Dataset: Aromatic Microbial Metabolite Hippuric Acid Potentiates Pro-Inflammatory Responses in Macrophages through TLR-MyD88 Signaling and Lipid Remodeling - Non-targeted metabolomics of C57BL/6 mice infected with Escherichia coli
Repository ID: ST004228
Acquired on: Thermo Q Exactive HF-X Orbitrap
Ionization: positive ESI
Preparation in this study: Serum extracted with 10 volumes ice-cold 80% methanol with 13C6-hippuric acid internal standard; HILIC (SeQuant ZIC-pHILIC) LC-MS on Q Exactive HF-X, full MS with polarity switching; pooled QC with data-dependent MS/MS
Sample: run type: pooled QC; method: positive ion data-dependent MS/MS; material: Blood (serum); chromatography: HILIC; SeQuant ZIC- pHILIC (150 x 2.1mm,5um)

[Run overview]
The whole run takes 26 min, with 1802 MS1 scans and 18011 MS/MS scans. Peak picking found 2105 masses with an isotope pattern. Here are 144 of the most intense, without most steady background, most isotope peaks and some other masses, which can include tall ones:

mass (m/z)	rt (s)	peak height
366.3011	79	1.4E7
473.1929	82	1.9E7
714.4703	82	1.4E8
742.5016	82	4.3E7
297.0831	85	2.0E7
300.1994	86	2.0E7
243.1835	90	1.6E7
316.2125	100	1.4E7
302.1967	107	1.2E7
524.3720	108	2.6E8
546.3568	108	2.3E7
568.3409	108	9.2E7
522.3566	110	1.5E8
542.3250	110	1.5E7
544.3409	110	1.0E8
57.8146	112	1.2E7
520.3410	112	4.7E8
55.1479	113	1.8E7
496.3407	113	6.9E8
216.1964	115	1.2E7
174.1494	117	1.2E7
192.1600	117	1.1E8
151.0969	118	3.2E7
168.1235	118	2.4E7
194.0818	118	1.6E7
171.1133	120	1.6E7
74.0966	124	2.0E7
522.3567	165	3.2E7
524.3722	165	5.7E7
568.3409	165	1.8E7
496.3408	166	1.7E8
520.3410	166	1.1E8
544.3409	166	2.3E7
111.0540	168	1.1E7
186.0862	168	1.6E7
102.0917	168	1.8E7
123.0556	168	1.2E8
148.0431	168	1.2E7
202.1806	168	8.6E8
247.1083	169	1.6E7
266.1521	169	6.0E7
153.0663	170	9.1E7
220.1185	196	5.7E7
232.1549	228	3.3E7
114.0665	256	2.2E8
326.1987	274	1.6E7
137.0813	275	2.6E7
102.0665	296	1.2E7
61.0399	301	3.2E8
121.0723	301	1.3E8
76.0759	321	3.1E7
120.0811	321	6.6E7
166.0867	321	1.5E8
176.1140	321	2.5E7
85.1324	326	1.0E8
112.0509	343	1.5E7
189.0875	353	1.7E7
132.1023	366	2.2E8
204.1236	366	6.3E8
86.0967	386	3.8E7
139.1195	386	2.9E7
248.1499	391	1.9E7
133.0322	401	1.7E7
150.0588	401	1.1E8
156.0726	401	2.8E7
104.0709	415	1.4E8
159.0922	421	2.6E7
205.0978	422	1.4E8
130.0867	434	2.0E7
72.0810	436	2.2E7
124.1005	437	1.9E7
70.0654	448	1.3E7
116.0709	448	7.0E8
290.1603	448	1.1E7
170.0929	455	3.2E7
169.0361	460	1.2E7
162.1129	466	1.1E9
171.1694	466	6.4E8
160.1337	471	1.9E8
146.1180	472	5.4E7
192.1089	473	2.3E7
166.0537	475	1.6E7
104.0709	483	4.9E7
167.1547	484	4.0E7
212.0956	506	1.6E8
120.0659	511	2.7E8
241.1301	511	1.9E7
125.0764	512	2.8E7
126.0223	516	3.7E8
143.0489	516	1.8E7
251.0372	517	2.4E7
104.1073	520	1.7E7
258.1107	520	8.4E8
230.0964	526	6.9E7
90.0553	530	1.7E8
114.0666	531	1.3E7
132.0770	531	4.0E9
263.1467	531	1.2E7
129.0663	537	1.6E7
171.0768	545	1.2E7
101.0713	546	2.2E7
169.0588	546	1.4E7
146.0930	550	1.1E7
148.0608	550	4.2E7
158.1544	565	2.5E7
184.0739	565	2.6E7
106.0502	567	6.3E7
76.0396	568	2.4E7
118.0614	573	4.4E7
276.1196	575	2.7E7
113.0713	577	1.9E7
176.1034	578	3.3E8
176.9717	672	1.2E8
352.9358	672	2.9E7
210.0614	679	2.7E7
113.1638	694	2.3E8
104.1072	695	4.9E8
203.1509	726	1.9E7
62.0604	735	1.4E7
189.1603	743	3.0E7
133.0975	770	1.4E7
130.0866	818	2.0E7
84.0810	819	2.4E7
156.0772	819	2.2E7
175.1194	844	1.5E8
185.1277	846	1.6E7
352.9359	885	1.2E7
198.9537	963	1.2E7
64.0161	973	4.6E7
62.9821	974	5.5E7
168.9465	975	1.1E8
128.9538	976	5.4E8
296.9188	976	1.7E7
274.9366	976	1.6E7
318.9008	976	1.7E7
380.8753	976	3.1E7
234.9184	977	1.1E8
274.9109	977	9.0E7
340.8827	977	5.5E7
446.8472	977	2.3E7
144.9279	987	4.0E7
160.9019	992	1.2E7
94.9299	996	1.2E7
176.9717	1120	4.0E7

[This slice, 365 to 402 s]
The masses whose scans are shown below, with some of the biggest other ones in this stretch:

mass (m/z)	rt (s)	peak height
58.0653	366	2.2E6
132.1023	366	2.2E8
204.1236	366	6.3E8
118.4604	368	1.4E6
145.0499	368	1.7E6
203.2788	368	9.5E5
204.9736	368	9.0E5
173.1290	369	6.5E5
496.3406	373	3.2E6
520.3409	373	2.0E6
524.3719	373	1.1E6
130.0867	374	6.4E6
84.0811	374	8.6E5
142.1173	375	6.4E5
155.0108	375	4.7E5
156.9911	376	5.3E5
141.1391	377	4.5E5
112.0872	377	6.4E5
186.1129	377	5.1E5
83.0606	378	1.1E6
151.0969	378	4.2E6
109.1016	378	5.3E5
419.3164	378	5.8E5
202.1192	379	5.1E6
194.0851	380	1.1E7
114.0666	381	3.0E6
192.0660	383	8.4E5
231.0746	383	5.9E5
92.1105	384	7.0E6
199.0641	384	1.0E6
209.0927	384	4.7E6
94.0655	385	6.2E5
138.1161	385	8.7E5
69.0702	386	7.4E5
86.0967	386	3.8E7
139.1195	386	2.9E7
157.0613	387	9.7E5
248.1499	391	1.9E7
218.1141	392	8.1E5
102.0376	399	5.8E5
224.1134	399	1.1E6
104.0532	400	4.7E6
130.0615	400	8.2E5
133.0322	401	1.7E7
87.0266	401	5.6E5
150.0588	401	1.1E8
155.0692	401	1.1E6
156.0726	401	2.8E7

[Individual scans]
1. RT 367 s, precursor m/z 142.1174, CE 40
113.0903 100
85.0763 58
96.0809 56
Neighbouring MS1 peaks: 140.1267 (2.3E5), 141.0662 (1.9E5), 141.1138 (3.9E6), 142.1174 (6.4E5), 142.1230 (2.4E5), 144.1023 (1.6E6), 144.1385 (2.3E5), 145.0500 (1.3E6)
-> Ion formula C6H13N4+; adduct and structure open. What was isolated is the M+1 isotope of that ion.

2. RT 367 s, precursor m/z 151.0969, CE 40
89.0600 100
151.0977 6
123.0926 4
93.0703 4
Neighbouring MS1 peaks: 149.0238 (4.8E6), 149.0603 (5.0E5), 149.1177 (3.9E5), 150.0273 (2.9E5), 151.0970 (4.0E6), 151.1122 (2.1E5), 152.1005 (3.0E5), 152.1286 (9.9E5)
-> Ion formula C6H15O4+; adduct and structure open. Class: Organooxygen compounds.
Peaks: 89.0600: C4H9O2+ | 151.0977: C6H15O4+ precursor

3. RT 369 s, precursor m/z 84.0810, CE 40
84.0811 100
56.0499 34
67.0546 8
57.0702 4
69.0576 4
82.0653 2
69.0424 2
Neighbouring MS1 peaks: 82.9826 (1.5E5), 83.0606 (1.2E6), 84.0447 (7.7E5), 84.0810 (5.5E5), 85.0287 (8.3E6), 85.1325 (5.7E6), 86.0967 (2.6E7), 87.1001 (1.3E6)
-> Ion formula C5H10N+; adduct and structure open.
Peaks: 56.0499: C3H6N+ | 57.0702: C4H9+ | 67.0546: C5H7+ | 84.0811: C5H10N+ precursor

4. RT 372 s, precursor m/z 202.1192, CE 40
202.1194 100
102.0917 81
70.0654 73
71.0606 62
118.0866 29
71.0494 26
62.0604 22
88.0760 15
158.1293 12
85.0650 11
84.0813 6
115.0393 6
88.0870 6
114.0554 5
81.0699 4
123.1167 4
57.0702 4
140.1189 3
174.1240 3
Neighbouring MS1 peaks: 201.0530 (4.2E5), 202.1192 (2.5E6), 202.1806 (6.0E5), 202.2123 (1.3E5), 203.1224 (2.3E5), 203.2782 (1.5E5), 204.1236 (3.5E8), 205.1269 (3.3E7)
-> Ion formula C8H16N3O3+; adduct and structure open.
Peaks: 57.0702: C4H9+ | 62.0604: C2H8NO+ | 70.0654: C4H8N+ | 71.0494: C4H7O+ | 71.0606: C3H7N2+ | 81.0699: C6H9+ | 84.0813: C5H10N+ | 85.0650: C5H9O+ | 88.0760: C4H10NO+ | 88.0870: C3H10N3+ | 102.0917: C5H12NO+ | 114.0554: C5H8NO2+ | 115.0393: C5H7O3+ | 118.0866: C5H12NO2+ | 140.1189: C7H14N3+ | 158.1293: C7H16N3O+ | 202.1194: C8H16N3O3+ precursor

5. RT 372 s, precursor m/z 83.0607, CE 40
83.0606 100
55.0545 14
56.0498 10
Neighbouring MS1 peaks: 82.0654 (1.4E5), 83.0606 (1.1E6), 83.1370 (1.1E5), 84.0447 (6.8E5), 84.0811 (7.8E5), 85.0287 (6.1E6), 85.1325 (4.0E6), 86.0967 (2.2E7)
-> Ion formula C4H7N2+; adduct and structure open. May be an in-source fragment.

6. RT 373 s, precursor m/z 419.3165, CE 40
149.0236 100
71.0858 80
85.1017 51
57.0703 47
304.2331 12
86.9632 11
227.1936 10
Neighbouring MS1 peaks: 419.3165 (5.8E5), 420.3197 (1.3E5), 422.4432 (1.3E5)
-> Ion formula C26H43O4+; adduct and structure open. Class: Benzene and substituted derivatives.
Peaks: 57.0703: C4H9+ | 71.0858: C5H11+ | 85.1017: C6H13+ | 149.0236: C8H5O3+

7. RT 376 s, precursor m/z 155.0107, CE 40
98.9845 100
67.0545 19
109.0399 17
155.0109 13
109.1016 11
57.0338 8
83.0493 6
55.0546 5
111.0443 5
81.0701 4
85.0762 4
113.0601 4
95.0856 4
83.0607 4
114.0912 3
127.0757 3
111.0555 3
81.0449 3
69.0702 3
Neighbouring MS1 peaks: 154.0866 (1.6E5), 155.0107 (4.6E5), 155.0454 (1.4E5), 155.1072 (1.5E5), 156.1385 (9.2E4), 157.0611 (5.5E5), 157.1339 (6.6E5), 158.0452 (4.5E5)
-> Ion formula C3H8O5P+; adduct and structure open.
Peaks: 57.0338: C3H5O+ | 98.9845: H4O4P+ | 155.0109: C3H8O5P+ precursor

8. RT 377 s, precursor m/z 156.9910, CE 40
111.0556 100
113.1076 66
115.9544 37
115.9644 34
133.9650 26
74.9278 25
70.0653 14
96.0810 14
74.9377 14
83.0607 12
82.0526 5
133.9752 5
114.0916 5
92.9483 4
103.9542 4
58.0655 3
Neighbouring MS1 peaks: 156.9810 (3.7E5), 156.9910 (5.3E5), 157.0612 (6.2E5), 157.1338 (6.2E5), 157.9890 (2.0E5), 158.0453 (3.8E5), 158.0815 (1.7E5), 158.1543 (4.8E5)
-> Reads as inorganic or metal-containing ion. The spectrum may be mixed.

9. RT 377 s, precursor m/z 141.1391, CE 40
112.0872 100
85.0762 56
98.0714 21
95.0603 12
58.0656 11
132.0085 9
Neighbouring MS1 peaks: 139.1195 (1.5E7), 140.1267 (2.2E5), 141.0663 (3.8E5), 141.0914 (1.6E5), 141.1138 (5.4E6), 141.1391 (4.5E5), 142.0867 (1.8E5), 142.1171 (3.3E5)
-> Best ion formula, uncertain: C8H17N2+. The spectrum may be mixed.

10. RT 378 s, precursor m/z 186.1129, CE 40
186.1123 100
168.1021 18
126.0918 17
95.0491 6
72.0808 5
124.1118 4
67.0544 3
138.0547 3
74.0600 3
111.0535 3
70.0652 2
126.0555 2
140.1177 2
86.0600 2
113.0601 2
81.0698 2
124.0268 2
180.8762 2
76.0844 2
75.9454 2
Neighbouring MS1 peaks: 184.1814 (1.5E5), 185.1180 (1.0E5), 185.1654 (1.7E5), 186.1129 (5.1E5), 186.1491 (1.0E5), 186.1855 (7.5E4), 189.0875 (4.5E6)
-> Ion formula C9H16NO3+; adduct and structure open.
Peaks: 67.0544: C5H7+ | 70.0652: C4H8N+ | 72.0808: C4H10N+ | 74.0600: C3H8NO+ | 81.0698: C6H9+ | 86.0600: C4H8NO+ | 95.0491: C6H7O+ | 113.0601: C6H9O2+ | 124.1118: C8H14N+ | 126.0555: C6H8NO2+ | 126.0918: C7H12NO+ | 138.0547: C7H8NO2+ | 168.1021: C9H14NO2+ | 186.1123: C9H16NO3+ precursor

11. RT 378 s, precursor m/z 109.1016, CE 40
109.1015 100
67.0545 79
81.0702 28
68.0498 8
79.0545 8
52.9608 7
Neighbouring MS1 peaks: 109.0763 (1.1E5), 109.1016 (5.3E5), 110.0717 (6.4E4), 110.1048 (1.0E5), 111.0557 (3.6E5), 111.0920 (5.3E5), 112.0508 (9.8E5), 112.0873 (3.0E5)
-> Ion formula C8H13+; adduct and structure open.
Peaks: 67.0545: C5H7+ | 79.0545: C6H7+ | 81.0702: C6H9+ | 109.1015: C8H13+ precursor

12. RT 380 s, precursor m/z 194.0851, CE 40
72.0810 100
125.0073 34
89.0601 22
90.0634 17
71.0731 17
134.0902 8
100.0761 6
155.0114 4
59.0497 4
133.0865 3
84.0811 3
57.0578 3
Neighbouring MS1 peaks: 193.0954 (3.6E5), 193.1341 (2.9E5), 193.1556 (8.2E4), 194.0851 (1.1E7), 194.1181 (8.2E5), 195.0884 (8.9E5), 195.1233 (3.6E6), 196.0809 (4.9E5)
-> Ion formula C7H16NO3S+; adduct and structure open. This ion alone may not settle the call.
Peaks: 72.0810: C4H10N+ | 89.0601: C4H9O2+ | 100.0761: C5H10NO+

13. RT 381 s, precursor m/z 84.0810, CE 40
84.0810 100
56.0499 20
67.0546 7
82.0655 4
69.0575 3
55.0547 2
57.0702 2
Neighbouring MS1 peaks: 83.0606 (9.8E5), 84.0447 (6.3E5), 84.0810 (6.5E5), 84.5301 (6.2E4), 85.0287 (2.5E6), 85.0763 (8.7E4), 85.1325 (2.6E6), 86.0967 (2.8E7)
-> Ion formula C5H10N+; adduct and structure open.
Peaks: 55.0547: C4H7+ | 56.0499: C3H6N+ | 57.0702: C4H9+ | 67.0546: C5H7+ | 84.0810: C5H10N+ precursor

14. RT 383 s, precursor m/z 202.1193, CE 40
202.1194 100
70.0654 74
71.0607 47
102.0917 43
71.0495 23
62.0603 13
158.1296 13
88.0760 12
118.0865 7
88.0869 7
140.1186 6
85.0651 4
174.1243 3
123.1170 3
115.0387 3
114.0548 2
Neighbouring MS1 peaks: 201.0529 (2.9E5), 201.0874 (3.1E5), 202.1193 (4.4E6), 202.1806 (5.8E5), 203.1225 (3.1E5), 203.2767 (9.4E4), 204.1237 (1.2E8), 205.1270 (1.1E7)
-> C8H15N3O3, [M+H]+: 2-Oxo-5-(3,3-dimethylguanidine-1-yl)pentanoic acid or an isomer (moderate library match). C(=O)(O)C(=O)CCCNC(=N)N(C)C.
Peaks: 70.0654: C4H8N+ | 71.0607: C3H7N2+ | 88.0869: C3H10N3+ | 114.0548: C5H8NO2+ | 115.0387: C5H7O3+ | 140.1186: C7H14N3+ | 158.1296: C7H16N3O+ | 174.1243: C7H16N3O2+ | 202.1194: C8H16N3O3+ precursor

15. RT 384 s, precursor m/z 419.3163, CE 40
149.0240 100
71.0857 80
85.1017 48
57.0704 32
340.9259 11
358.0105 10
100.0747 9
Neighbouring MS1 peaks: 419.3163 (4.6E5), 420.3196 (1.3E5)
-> Ion formula C26H43O4+; adduct and structure open. Class: Benzene and substituted derivatives.
Peaks: 57.0704: C4H9+ | 71.0857: C5H11+ | 85.1017: C6H13+ | 149.0240: C8H5O3+

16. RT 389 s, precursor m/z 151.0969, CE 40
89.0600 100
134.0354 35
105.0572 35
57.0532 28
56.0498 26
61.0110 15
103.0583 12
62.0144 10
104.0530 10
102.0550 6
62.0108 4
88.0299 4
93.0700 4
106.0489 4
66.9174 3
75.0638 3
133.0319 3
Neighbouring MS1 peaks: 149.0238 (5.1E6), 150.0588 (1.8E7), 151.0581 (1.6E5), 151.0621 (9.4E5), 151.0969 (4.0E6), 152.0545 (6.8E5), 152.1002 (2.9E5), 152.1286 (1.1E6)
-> Tentatively Triethylene glycol, OCCOCCOCCO (C6H14O4, [M+H]+).

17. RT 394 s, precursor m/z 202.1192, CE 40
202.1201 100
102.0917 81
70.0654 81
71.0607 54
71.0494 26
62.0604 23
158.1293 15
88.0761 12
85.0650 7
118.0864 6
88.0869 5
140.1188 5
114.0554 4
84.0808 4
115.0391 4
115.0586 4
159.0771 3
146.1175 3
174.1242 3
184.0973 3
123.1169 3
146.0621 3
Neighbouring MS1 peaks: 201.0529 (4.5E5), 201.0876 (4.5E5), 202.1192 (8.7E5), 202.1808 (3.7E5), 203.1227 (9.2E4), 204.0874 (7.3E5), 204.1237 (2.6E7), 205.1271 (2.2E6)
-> Ion formula C8H16N3O3+; adduct and structure open.
Peaks: 62.0604: C2H8NO+ | 70.0654: C4H8N+ | 71.0494: C4H7O+ | 71.0607: C3H7N2+ | 84.0808: C5H10N+ | 85.0650: C5H9O+ | 88.0761: C4H10NO+ | 88.0869: C3H10N3+ | 102.0917: C5H12NO+ | 114.0554: C5H8NO2+ | 115.0391: C5H7O3+ | 118.0864: C5H12NO2+ | 140.1188: C7H14N3+ | 146.1175: C7H16NO2+ | 158.1293: C7H16N3O+ | 159.0771: C6H11N2O3+ | 174.1242: C7H16N3O2+ | 202.1201: C8H16N3O3+ precursor

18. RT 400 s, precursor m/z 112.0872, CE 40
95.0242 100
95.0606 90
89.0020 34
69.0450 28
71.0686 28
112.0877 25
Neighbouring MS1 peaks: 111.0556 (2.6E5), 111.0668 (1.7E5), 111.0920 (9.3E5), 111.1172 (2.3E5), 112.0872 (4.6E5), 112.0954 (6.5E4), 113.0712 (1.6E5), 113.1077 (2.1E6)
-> Ion formula C5H10N3+; adduct and structure open. May be an in-source fragment.

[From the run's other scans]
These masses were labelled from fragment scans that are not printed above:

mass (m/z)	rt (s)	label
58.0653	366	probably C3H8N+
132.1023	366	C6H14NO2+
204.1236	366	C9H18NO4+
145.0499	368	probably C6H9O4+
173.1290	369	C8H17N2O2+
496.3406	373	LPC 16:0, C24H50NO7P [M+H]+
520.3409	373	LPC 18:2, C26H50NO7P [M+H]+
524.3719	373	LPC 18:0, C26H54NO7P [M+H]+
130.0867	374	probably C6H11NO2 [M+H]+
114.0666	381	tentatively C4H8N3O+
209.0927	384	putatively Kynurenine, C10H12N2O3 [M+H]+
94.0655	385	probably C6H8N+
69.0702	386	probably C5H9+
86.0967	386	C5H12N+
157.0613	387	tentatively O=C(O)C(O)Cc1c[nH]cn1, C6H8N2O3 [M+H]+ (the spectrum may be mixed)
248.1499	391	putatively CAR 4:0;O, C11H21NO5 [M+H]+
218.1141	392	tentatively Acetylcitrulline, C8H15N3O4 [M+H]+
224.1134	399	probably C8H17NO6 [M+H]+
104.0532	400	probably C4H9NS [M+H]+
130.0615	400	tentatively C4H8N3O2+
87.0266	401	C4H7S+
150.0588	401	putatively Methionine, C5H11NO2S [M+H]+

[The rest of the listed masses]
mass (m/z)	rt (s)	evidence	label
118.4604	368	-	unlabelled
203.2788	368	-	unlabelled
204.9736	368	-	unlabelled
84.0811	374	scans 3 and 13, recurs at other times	C5H10N+ (perhaps background, or a peak's tail)
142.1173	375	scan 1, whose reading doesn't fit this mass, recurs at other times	unlabelled (perhaps background, or a peak's tail)
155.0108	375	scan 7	C3H8O5P+
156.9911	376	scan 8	probably an inorganic or metal-containing ion
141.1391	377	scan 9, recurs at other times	tentatively C8H17N2+ (the spectrum may be mixed) (perhaps background, or a peak's tail)
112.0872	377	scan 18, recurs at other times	probably C5H10N3+ (perhaps background, or a peak's tail)
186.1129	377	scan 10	C9H16NO3+
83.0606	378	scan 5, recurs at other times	probably C4H7N2+ (perhaps background, or a peak's tail)
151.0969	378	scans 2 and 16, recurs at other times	tentatively Triethylene glycol, C6H14O4 [M+H]+, usually a lab contaminant (perhaps background, or a peak's tail)
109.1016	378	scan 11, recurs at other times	C8H13+ (perhaps background, or a peak's tail)
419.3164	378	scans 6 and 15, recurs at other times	C26H43O4+ (perhaps background, or a peak's tail)
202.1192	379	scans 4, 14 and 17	tentatively 2-Oxo-5-(3,3-dimethylguanidine-1-yl)pentanoic acid or an isomer, C8H15N3O3 [M+H]+
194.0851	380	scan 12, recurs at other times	probably C7H16NO3S+ (perhaps background, or a peak's tail)
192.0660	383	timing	probably [M+H-NH3]+ of the molecule that gives 209.0927 (putatively Kynurenine)
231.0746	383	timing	probably [M+Na]+ of the molecule that gives 209.0927 (putatively Kynurenine)
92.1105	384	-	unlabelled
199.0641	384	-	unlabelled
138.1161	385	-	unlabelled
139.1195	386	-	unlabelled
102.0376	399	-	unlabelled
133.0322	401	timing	probably [M+H-NH3]+ of the molecule that gives 150.0588 (putatively Methionine)
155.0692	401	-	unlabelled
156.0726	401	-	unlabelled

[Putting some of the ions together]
- At 384 s, 3 masses probably come from one molecule, putatively Kynurenine (C10H12N2O3): 209.0927 [M+H]+, 231.0746 [M+Na]+ and 192.0660 [M+H-NH3]+.
- At 401 s, 2 masses probably come from one molecule, putatively Methionine (C5H11NO2S): 150.0588 [M+H]+ and 133.0322 [M+H-NH3]+.